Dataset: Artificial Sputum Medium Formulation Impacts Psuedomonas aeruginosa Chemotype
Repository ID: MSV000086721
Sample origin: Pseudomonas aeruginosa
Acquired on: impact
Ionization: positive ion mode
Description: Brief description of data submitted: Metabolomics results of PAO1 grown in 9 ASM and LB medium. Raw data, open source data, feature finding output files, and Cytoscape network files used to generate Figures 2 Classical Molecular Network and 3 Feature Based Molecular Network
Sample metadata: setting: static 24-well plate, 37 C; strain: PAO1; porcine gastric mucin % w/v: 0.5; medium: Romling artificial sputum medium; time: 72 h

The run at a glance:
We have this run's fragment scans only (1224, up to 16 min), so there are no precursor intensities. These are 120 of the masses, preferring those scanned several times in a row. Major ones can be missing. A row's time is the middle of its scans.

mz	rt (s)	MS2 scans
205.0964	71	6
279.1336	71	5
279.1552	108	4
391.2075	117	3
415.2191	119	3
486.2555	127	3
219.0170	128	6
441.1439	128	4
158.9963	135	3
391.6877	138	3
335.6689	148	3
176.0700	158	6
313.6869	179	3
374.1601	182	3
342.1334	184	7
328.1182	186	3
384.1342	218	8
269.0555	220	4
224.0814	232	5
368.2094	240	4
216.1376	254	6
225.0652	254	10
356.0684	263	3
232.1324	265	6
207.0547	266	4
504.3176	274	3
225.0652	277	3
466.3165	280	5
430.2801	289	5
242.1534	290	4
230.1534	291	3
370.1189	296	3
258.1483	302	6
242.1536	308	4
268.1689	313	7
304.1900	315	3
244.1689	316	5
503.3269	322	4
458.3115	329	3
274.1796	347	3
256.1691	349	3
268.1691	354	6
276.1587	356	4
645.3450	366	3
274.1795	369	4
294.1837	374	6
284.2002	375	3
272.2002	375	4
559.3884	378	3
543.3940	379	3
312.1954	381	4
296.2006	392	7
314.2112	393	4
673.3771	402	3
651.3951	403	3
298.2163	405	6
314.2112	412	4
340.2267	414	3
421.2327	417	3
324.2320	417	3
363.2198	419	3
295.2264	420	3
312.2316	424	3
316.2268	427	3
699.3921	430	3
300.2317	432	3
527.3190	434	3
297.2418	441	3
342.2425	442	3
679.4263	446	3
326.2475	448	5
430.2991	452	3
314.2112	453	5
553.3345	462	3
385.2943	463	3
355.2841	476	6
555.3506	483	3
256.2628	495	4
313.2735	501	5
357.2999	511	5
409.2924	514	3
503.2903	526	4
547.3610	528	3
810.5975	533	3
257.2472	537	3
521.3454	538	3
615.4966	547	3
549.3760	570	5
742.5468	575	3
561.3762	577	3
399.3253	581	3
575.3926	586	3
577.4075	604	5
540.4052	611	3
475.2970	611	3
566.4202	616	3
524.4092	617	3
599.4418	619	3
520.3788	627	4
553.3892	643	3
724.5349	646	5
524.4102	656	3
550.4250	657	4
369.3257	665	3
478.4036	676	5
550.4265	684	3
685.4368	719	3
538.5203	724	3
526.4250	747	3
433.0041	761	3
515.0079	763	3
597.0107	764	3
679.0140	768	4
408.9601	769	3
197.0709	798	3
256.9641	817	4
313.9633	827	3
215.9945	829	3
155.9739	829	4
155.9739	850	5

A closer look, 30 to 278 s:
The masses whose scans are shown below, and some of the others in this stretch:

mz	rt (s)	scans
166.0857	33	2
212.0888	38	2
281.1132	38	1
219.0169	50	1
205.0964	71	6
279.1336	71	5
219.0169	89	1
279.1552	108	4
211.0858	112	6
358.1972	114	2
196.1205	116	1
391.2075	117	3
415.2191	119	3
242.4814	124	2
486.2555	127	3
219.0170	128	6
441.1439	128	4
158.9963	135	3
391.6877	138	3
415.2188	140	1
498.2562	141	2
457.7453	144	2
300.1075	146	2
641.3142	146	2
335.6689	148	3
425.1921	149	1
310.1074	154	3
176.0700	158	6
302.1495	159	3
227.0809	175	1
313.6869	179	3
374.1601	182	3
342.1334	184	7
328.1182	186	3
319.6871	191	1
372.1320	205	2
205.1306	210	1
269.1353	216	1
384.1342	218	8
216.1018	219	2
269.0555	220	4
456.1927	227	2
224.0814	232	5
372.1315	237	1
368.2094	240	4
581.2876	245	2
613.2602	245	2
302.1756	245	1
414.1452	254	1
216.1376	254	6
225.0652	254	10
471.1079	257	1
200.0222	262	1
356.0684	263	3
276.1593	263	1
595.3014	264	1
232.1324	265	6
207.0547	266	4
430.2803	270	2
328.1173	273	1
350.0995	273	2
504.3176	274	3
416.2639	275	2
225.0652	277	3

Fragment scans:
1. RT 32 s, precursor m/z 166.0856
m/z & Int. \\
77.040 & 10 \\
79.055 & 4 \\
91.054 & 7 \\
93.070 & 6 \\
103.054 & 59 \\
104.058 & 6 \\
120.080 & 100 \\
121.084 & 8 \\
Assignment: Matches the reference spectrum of Phenylalanine. Formula C9H11NO2, ion [M+H]+, structure NC(Cc1ccccc1)C(=O)O. A positional isomer or stereoisomer could give the same spectrum. Compound class: Organic acids and derivatives > Carboxylic acids and derivatives.
Fragment ions: m/z 79.055 C6H7+ (C3H5NO2 lost); m/z 91.054 C7H7+ benzyl/tropylium; m/z 93.070 C7H9+ (C2H3NO2 lost); m/z 103.054 C8H7+ (CH5NO2 lost); m/z 120.080 C8H10N+ phenylalanine immonium

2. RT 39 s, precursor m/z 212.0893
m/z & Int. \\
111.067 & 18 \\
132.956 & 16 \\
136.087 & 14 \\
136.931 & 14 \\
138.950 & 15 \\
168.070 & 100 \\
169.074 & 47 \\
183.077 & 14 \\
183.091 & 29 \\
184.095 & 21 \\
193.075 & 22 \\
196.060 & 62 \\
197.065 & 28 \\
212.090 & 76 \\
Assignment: Tentative composition C13H11N2O+. What was isolated is the M+1 isotope of that ion.

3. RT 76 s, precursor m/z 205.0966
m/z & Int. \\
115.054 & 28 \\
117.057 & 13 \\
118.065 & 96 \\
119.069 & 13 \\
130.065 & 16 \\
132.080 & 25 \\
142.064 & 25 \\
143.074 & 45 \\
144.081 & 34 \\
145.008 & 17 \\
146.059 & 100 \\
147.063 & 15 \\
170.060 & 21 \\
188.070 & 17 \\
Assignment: Tryptophan, C11H12N2O2, [M+H]+, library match (level 2). SMILES NC(Cc1c[nH]c2ccccc12)C(=O)O A positional isomer or stereoisomer could give the same spectrum. (Indoles and derivatives).
Fragment ions: m/z 115.054 C9H7+ (C2H6N2O2 lost); m/z 117.057 C8H7N+•; m/z 118.065 C8H8N+ (C3H5NO2 lost); m/z 130.065 C9H8N+ indolylmethyl (quinolinium); m/z 132.080 C9H10N+ (C2H3NO2 lost); m/z 142.064 C10H8N+ (CH5NO2 lost); m/z 143.074 C10H9N+•; m/z 144.081 C10H10N+ (CH3NO2 lost); m/z 146.059 C9H8NO+ (C2H5NO lost); m/z 170.060 C11H8NO+ (H2O + NH3 lost); m/z 188.070 C11H10NO2+ (NH3 lost)

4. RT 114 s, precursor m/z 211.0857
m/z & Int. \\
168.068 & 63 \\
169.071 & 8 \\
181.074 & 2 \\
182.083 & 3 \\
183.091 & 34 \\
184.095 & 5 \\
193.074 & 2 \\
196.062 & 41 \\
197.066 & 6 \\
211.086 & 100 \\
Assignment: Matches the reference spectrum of Pyocyanin. Formula C13H10N2O, ion [M+H]+, structure Cn1c2cccc(=O)c-2nc2ccccc21. Compound class: Organoheterocyclic compounds > Diazanaphthalenes.
Fragment ions: m/z 168.068 C11H8N2+•; m/z 183.091 C12H11N2+ (CO lost); m/z 196.062 C12H8N2O+•; m/z 211.086 C13H11N2O+ (precursor)

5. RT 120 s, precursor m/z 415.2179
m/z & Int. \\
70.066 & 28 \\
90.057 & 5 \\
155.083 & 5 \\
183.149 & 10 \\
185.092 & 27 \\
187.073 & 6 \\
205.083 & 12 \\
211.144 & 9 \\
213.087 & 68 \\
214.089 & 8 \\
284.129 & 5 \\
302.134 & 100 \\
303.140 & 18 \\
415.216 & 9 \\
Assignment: C18H31N4O7+; most likely C18H30N4O7 as [M+H]+. No structure assigned. Estimated probability 0.93.
Fragment ions: m/z 70.066 C4H8N+; m/z 183.149 C10H19N2O+; m/z 185.092 C8H13N2O3+; m/z 205.083 C10H11N3O2+•; m/z 211.144 C11H19N2O2+; m/z 213.087 C9H13N2O4+; m/z 284.129 C17H18NO3+; m/z 302.134 C12H20N3O6+; m/z 415.216 C18H31N4O7+ (precursor)
Chance of each structure for C18H30N4O7 [M+H]+: 11% CCC(C)C(N)C(=O)N1CCCC1C(=O)NC(CC(=O)O)C(=O)NC(C)C(=O)O (in silico); 6% CC(C)CC(N)C(=O)N1CCCC1C(=O)NC(CC(=O)O)C(=O)NC(C)C(=O)O (in silico); 83% something else

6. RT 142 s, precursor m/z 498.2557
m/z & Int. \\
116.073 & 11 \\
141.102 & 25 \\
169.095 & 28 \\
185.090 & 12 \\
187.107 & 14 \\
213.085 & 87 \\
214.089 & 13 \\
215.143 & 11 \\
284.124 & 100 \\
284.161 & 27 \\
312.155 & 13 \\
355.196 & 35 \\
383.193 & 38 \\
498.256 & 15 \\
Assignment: C22H36N5O8+; most likely C22H35N5O8 as [M+H]+. No structure assigned. Estimated probability 0.91. Likely class: Polypeptides.
Fragment ions: m/z 141.102 C7H13N2O+; m/z 169.095 C6H11N5O+•; m/z 185.090 C6H11N5O2+•; m/z 187.107 C8H15N2O3+; m/z 215.143 C15H19O+; m/z 284.124 C12H18N3O5+; m/z 284.161 C13H22N3O4+; m/z 312.155 C14H22N3O5+; m/z 355.196 C16H27N4O5+; m/z 383.193 C17H27N4O6+; m/z 498.256 C22H36N5O8+ (precursor)
Chance of each structure for C22H35N5O8 [M+H]+: 20% CC(N)C(=O)N1CCCC1C(=O)NC(CC(=O)O)C(=O)NC(C(=O)N1CCCC1C(=O)O)C(C)C (in silico); 80% something else

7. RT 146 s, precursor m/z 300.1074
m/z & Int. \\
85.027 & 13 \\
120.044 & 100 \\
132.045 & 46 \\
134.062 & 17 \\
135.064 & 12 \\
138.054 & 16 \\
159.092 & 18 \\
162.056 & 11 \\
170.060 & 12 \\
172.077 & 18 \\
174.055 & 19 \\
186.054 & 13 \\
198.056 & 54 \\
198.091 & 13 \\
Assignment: C13H18NO7+; most likely C13H17NO7 as [M+H]+. No structure assigned. Estimated probability 0.95.
Fragment ions: m/z 85.027 C4H5O2+; m/z 120.044 C7H6NO+; m/z 132.045 C8H6NO+; m/z 135.064 C5H11O4+; m/z 138.054 C7H8NO2+; m/z 170.060 C11H8NO+; m/z 174.055 C10H8NO2+; m/z 186.054 C11H8NO2+; m/z 198.056 C12H8NO2+
Chance of each structure for C13H17NO7 [M+H]+: 41% O=C(O)c1ccccc1NC1OC(CO)C(O)C(O)C1O; 14% 2-[(3,4,5,6-tetrahydroxy-2-oxohexyl)amino]benzoic acid, O=C(O)c1ccccc1NCC(=O)C(O)C(O)C(O)CO; 45% something else

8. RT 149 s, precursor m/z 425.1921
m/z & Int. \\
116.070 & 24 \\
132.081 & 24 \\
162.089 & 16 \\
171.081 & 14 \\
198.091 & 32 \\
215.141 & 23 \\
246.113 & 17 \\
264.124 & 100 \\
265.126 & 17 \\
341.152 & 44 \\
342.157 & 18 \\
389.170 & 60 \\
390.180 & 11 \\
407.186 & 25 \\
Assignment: C20H29N2O8+; most likely C20H28N2O8 as [M+H]+. No structure assigned. Estimated probability 0.94. Likely class: Carboxylic acids and derivatives.
Fragment ions: m/z 116.070 C5H10NO2+; m/z 132.081 C9H10N+; m/z 171.081 C12H11O+; m/z 198.091 C13H12NO+; m/z 246.113 C14H16NO3+; m/z 264.124 C17H16N2O+•; m/z 389.170 C20H25N2O6+ (2 H2O lost)
Chance of each structure for C20H28N2O8 [M+H]+: 19% O=C(CNC(Cc1ccccc1)C(=O)N1CCCC1C(=O)O)C(O)C(O)C(O)CO (in silico); 4% O=C(O)C1CCCN1C(=O)C(Cc1ccccc1)NCC1(O)OC(CO)C(O)C1O (in silico); 77% something else

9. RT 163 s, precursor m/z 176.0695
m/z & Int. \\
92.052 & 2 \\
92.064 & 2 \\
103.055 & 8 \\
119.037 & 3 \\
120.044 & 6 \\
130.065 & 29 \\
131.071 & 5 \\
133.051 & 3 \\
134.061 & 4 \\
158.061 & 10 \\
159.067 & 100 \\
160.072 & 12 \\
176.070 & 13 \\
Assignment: C10H10NO2+; most likely C10H9NO2 as [M+H]+. No structure assigned. Estimated probability 0.98. Likely class: Quinolines and derivatives.
Fragment ions: m/z 120.044 C7H6NO+ (C3H4O lost); m/z 130.065 C9H8N+ (CH2O2 lost); m/z 158.061 C10H8NO+ (H2O lost); m/z 159.067 C10H9NO+•; m/z 176.070 C10H10NO2+ (precursor)
Chance of each structure for C10H9NO2 [M+H]+: 46% 1-hydroxy-2-methylquinolin-4-one, Cc1cc(=O)c2ccccc2n1O; 54% something else

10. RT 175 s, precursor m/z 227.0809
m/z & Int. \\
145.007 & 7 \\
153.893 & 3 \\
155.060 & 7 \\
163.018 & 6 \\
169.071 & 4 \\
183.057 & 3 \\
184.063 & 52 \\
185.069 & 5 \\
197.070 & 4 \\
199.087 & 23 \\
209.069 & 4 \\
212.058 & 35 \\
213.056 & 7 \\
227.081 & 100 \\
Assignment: C13H11N2O2+; most likely C13H10N2O2 as [M+H]+. No structure assigned. Estimated probability 0.96. Likely class: Diazanaphthalenes.
Fragment ions: m/z 155.060 C10H7N2+ (C3H4O2 lost); m/z 184.063 C11H8N2O+•; m/z 197.070 C12H9N2O+ (CH2O lost); m/z 199.087 C12H11N2O+ (CO lost); m/z 209.069 C13H9N2O+ (H2O lost); m/z 212.058 C12H8N2O2+•; m/z 227.081 C13H11N2O2+ (precursor)
Chance of each structure for C13H10N2O2 [M+H]+: 38% 6-Methoxyphenazin-1-ol, COc1cccc2nc3c(O)cccc3nc12; 5% 9-methoxyphenazin-1-ol, COc1cccc2nc3cccc(O)c3nc12; 3% Cn1c2cccc(=O)c-2nc2cccc(O)c21 (in silico); 54% something else

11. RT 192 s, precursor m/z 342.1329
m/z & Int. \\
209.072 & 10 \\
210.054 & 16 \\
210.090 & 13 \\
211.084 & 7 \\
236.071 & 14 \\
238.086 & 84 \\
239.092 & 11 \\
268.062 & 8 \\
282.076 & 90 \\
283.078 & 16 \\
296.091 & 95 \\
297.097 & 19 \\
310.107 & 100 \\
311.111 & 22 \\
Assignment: The ion is C19H20NO5+. Estimated probability 0.98.
Fragment ions: m/z 210.054 C13H8NO2+; m/z 210.090 C14H12NO+; m/z 236.071 C15H10NO2+; m/z 238.086 C15H12NO2+; m/z 282.076 C16H12NO4+ (C3H8O lost); m/z 296.091 C17H14NO4+ (C2H6O lost); m/z 310.107 C18H16NO4+ (CH4O lost)

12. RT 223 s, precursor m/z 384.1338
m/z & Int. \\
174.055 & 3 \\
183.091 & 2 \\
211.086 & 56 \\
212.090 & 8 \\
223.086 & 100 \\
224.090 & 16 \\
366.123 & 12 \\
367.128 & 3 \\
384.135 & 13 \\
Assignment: Tentative composition C23H18N3O3+. A better scan would help confirm this. Estimated probability 0.68.
Fragment ions: m/z 211.086 C13H11N2O+; m/z 223.086 C14H11N2O+; m/z 366.123 C23H16N3O2+ (H2O lost); m/z 384.135 C23H18N3O3+ (precursor)

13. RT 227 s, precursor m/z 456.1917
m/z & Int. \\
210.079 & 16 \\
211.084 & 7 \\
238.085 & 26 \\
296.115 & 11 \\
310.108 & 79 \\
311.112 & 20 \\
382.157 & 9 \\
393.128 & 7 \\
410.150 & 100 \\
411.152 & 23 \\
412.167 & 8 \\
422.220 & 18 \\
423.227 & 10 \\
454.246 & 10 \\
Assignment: Tentative composition C24H27FN3O5+. A better scan would help confirm this. Estimated probability 0.72.
Fragment ions: m/z 238.085 C15H12NO2+; m/z 410.150 C22H21FN3O4+ (C2H6O lost); m/z 412.167 C22H23FN3O4+ (C2H4O lost)

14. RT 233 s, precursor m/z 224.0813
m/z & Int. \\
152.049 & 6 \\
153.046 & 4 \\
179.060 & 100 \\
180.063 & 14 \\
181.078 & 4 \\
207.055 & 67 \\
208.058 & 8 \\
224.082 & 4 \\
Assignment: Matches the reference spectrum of phenazine-1-carboxamide. Formula C13H9N3O, ion [M+H]+, structure NC(=O)c1cccc2nc3ccccc3nc12. Regioisomers cannot be ruled out by MS2. Class: Diazanaphthalenes.
Fragment ions: m/z 152.049 C11H6N+ (C2H4N2O lost); m/z 179.060 C12H7N2+ (CH3NO lost); m/z 207.055 C13H7N2O+ (NH3 lost); m/z 224.082 C13H10N3O+ (precursor)

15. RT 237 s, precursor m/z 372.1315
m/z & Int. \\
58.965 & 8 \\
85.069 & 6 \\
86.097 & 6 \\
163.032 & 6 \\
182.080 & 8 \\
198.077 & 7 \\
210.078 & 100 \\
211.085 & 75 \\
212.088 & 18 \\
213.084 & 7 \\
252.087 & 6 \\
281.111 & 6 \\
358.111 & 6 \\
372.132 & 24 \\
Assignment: Tentatively O=C(Nc1cccc(C(F)(F)F)c1)c1ccccc1NCc1ccncc1 (C20H16F3N3O, [M+H]+). A better scan would help confirm this. Estimated probability 0.65.
Fragment ions: m/z 86.097 C5H12N+; m/z 210.078 C13H10N2O+•; m/z 211.085 C13H11N2O+; m/z 213.084 C10H11F2N2O+; m/z 372.132 C20H17F3N3O+ (precursor)
Chance of each structure for C20H16F3N3O [M+H]+: 65% O=C(Nc1cccc(C(F)(F)F)c1)c1ccccc1NCc1ccncc1; 35% something else

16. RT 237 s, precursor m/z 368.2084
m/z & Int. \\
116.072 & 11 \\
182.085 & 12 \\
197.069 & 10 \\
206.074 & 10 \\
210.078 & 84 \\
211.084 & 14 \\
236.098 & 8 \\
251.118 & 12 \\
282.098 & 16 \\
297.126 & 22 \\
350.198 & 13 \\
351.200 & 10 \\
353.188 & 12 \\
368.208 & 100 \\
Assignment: Losses from the precursor: H2O to 350.198.

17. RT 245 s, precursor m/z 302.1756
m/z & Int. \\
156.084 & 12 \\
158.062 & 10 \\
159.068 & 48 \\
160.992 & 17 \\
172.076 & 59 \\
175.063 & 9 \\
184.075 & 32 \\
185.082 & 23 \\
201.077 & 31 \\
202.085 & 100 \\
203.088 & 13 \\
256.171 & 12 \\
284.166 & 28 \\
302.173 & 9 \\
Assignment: Formula C18H23NO3 ([M+H]+), rings plus double bonds: 8. No structure assigned.
Fragment ions: m/z 159.068 C10H9NO+•; m/z 172.076 C11H10NO+; m/z 184.075 C12H10NO+; m/z 201.077 C12H11NO2+•; m/z 202.085 C12H12NO2+; m/z 284.166 C18H22NO2+ (H2O lost); m/z 302.173 C18H24NO3+ (precursor)

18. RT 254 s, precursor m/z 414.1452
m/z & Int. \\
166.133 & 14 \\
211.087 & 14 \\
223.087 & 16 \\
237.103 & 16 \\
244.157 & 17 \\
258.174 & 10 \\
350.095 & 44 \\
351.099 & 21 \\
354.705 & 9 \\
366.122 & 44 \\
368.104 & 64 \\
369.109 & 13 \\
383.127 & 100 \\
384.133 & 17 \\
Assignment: Losses from the precursor: C2H6O to 368.104. Small ions: 166.133 C9H16N3+. Ranked ion formulas (unconfirmed): C21H21FN3O5+ 0.11.

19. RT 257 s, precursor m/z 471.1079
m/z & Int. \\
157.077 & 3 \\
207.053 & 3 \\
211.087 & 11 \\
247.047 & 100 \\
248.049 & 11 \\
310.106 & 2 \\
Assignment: The ion is C26H16N4NaO4+. Estimated probability 0.99. Likely class: Diazanaphthalenes.
Fragment ions: m/z 247.047 C13H8N2NaO2+

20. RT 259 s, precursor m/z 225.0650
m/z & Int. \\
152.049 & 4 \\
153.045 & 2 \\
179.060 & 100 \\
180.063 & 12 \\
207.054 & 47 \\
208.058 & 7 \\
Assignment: [M+H]+, C13H8N2O2, c1(C(=O)O)cccc2nc3ccccc3nc12, phenazine-1-carboxylic acid [level 2] No standard was run, so an isomer is possible. Compound class: Diazanaphthalenes.
Fragment ions: m/z 152.049 C11H6N+ (C2H3NO2 lost); m/z 179.060 C12H7N2+ (CH2O2 lost); m/z 207.054 C13H7N2O+ (H2O lost)

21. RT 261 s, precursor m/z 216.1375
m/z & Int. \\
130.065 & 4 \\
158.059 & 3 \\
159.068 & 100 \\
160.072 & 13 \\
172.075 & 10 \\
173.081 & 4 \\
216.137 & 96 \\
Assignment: Tentatively Pseudane V, CCCCCc1cc(=O)c2ccccc2[nH]1 (C14H17NO, [M+H]+). Estimated probability 0.55. Likely class: Quinolines and derivatives.
Fragment ions: m/z 159.068 C10H9NO+•; m/z 172.075 C11H10NO+ (C3H8 lost); m/z 216.137 C14H18NO+ (precursor)
Chance of each structure for C14H17NO [M+H]+: 55% Pseudane V, CCCCCc1cc(=O)c2ccccc2[nH]1; 10% 2-isopentylquinoline-4-one, CC(C)CCc1cc(=O)c2ccccc2[nH]1; 35% something else

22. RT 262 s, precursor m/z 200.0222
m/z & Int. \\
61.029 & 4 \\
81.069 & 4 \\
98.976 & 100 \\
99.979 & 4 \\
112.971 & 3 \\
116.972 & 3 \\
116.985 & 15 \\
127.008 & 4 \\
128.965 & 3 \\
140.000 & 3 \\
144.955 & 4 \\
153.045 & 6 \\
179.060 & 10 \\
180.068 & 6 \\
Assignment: Reads as inorganic or metal-containing ion. Estimated probability 0.80.

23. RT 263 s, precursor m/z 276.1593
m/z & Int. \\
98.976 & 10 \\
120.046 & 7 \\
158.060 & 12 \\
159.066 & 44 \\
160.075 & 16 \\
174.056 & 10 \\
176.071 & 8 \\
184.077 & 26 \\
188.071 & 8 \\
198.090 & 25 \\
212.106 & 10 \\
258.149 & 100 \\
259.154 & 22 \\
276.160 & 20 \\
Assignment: The ion is C16H22NO3+. A better scan would help confirm this. Estimated probability 0.95.
Fragment ions: m/z 158.060 C10H8NO+; m/z 160.075 C10H10NO+; m/z 176.071 C10H10NO2+; m/z 188.071 C11H10NO2+ (C5H12O lost); m/z 198.090 C13H12NO+; m/z 212.106 C14H14NO+; m/z 258.149 C16H20NO2+ (H2O lost); m/z 276.160 C16H22NO3+ (precursor)

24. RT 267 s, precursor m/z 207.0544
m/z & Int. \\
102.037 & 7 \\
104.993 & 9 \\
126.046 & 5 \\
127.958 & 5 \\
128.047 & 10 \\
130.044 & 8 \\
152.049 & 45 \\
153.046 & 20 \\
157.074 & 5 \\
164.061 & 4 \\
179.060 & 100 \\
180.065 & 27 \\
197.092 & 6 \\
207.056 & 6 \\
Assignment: The ion is C13H7N2O+. Estimated probability 0.97. Likely class: Diazanaphthalenes. A better scan would help confirm this.
Fragment ions: m/z 152.049 C11H6N+ (C2HNO lost); m/z 179.060 C12H7N2+ (CO lost); m/z 207.056 C13H7N2O+ (precursor)

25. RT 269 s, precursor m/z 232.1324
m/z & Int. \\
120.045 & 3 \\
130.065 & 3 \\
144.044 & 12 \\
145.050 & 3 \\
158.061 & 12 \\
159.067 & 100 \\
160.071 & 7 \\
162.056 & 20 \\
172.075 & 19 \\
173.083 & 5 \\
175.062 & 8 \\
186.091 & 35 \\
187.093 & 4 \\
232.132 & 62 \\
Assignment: Tentatively 1-hydroxy-2-pentylquinolin-4-one, CCCCCc1cc(=O)c2ccccc2n1O (C14H17NO2, [M+H]+). Estimated probability 0.59. Likely class: Quinolines and derivatives.
Fragment ions: m/z 144.044 C9H6NO+ (C5H12O lost); m/z 159.067 C10H9NO+•; m/z 172.075 C11H10NO+ (C3H8O lost); m/z 186.091 C12H12NO+ (C2H6O lost); m/z 232.132 C14H18NO2+ (precursor)
Chance of each structure for C14H17NO2 [M+H]+: 59% 1-hydroxy-2-pentylquinolin-4-one, CCCCCc1cc(=O)c2ccccc2n1O; 41% something else

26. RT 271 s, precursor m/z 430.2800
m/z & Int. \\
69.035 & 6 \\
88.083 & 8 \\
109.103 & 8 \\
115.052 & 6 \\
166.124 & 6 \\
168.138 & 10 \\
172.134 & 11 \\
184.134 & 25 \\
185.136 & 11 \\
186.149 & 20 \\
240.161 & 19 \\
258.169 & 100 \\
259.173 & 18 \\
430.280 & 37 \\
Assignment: Not annotated.

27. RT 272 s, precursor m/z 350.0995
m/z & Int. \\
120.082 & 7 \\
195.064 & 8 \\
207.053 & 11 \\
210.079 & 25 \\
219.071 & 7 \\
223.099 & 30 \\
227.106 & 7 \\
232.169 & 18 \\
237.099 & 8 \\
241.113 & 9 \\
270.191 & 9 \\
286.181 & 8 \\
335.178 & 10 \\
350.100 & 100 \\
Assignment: Tentative composition C18H17NNaO5+. A better scan would help confirm this.

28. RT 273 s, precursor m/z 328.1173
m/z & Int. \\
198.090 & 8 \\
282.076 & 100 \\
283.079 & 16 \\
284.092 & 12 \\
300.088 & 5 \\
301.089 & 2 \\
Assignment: C18H18NO5+; most likely C18H17NO5 as [M+H]+. No structure assigned. Estimated probability 0.73.
Fragment ions: m/z 198.090 C13H12NO+; m/z 282.076 C16H12NO4+ (C2H6O lost); m/z 284.092 C16H14NO4+ (C2H4O lost); m/z 300.088 C16H14NO5+ (C2H4 lost)

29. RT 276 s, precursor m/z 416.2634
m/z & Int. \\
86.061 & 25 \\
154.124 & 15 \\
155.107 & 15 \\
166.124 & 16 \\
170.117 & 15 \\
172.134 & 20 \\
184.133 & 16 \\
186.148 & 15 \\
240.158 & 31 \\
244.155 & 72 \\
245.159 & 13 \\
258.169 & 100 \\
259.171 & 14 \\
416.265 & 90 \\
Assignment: Small ions: 155.107 C9H15O2+.

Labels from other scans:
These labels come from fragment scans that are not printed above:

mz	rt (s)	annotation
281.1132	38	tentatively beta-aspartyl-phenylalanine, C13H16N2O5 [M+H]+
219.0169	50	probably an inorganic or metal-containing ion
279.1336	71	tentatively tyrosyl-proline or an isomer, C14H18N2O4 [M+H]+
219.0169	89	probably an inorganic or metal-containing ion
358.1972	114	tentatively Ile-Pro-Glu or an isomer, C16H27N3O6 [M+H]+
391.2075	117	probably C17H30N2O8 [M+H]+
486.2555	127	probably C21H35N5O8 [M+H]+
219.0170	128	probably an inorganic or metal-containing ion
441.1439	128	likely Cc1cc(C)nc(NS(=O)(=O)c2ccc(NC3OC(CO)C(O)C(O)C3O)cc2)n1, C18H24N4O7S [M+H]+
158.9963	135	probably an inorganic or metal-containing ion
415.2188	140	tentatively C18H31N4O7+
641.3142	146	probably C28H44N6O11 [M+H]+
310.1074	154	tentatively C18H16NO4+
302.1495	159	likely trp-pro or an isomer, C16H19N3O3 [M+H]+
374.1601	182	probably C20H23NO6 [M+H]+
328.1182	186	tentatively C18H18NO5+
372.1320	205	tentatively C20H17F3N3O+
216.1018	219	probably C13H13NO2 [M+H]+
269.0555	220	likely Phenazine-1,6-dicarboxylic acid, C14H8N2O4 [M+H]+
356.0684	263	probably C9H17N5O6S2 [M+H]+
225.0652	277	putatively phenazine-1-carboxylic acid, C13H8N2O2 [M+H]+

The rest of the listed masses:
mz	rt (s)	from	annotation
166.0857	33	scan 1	putatively Phenylalanine, C9H11NO2 [M+H]+
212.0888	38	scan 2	perhaps an isotope peak of C13H11N2O+
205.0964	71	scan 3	putatively Tryptophan, C11H12N2O2 [M+H]+
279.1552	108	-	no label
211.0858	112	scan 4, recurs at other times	putatively Pyocyanin, C13H10N2O [M+H]+ (perhaps background, or a peak's tail)
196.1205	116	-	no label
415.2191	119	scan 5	probably C18H30N4O7 [M+H]+
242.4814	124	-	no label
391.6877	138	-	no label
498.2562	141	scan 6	probably C22H35N5O8 [M+H]+
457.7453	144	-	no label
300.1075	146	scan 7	probably C13H17NO7 [M+H]+
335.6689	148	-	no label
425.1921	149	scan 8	probably C20H28N2O8 [M+H]+
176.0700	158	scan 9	probably C10H9NO2 [M+H]+
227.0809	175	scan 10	probably C13H10N2O2 [M+H]+
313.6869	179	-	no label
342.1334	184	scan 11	C19H20NO5+
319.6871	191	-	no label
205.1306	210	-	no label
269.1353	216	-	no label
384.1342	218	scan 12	tentatively C23H18N3O3+
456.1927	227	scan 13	tentatively C24H27FN3O5+
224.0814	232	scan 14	putatively phenazine-1-carboxamide, C13H9N3O [M+H]+
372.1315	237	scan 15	tentatively O=C(Nc1cccc(C(F)(F)F)c1)c1ccccc1NCc1ccncc1, C20H16F3N3O [M+H]+
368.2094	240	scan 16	no label
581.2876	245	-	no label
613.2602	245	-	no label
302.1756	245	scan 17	probably C18H23NO3 [M+H]+
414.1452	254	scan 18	no label
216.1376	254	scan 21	tentatively Pseudane V, C14H17NO [M+H]+
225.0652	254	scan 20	putatively phenazine-1-carboxylic acid, C13H8N2O2 [M+H]+
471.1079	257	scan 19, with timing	probably [2M+Na]+ of the molecule that gives 225.0652 (putatively phenazine-1-carboxylic acid)
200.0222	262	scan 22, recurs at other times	probably an inorganic or metal-containing ion (perhaps background, or a peak's tail)
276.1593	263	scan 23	probably C16H22NO3+
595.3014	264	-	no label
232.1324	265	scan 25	tentatively 1-hydroxy-2-pentylquinolin-4-one, C14H17NO2 [M+H]+
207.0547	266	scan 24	probably C13H7N2O+
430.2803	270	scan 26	no label
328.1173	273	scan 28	probably C18H17NO5 [M+H]+
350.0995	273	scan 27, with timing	probably [M+Na]+ of the molecule that gives 328.1173 (C18H17NO5)
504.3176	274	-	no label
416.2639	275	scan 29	no label

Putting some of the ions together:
- At 254 s, 2 masses probably come from one molecule, putatively phenazine-1-carboxylic acid (C13H8N2O2): 225.0652 [M+H]+ and 471.1079 [2M+Na]+.
- At 273 s, 2 masses probably come from one molecule, C18H17NO5: 328.1173 [M+H]+ and 350.0995 [M+Na]+.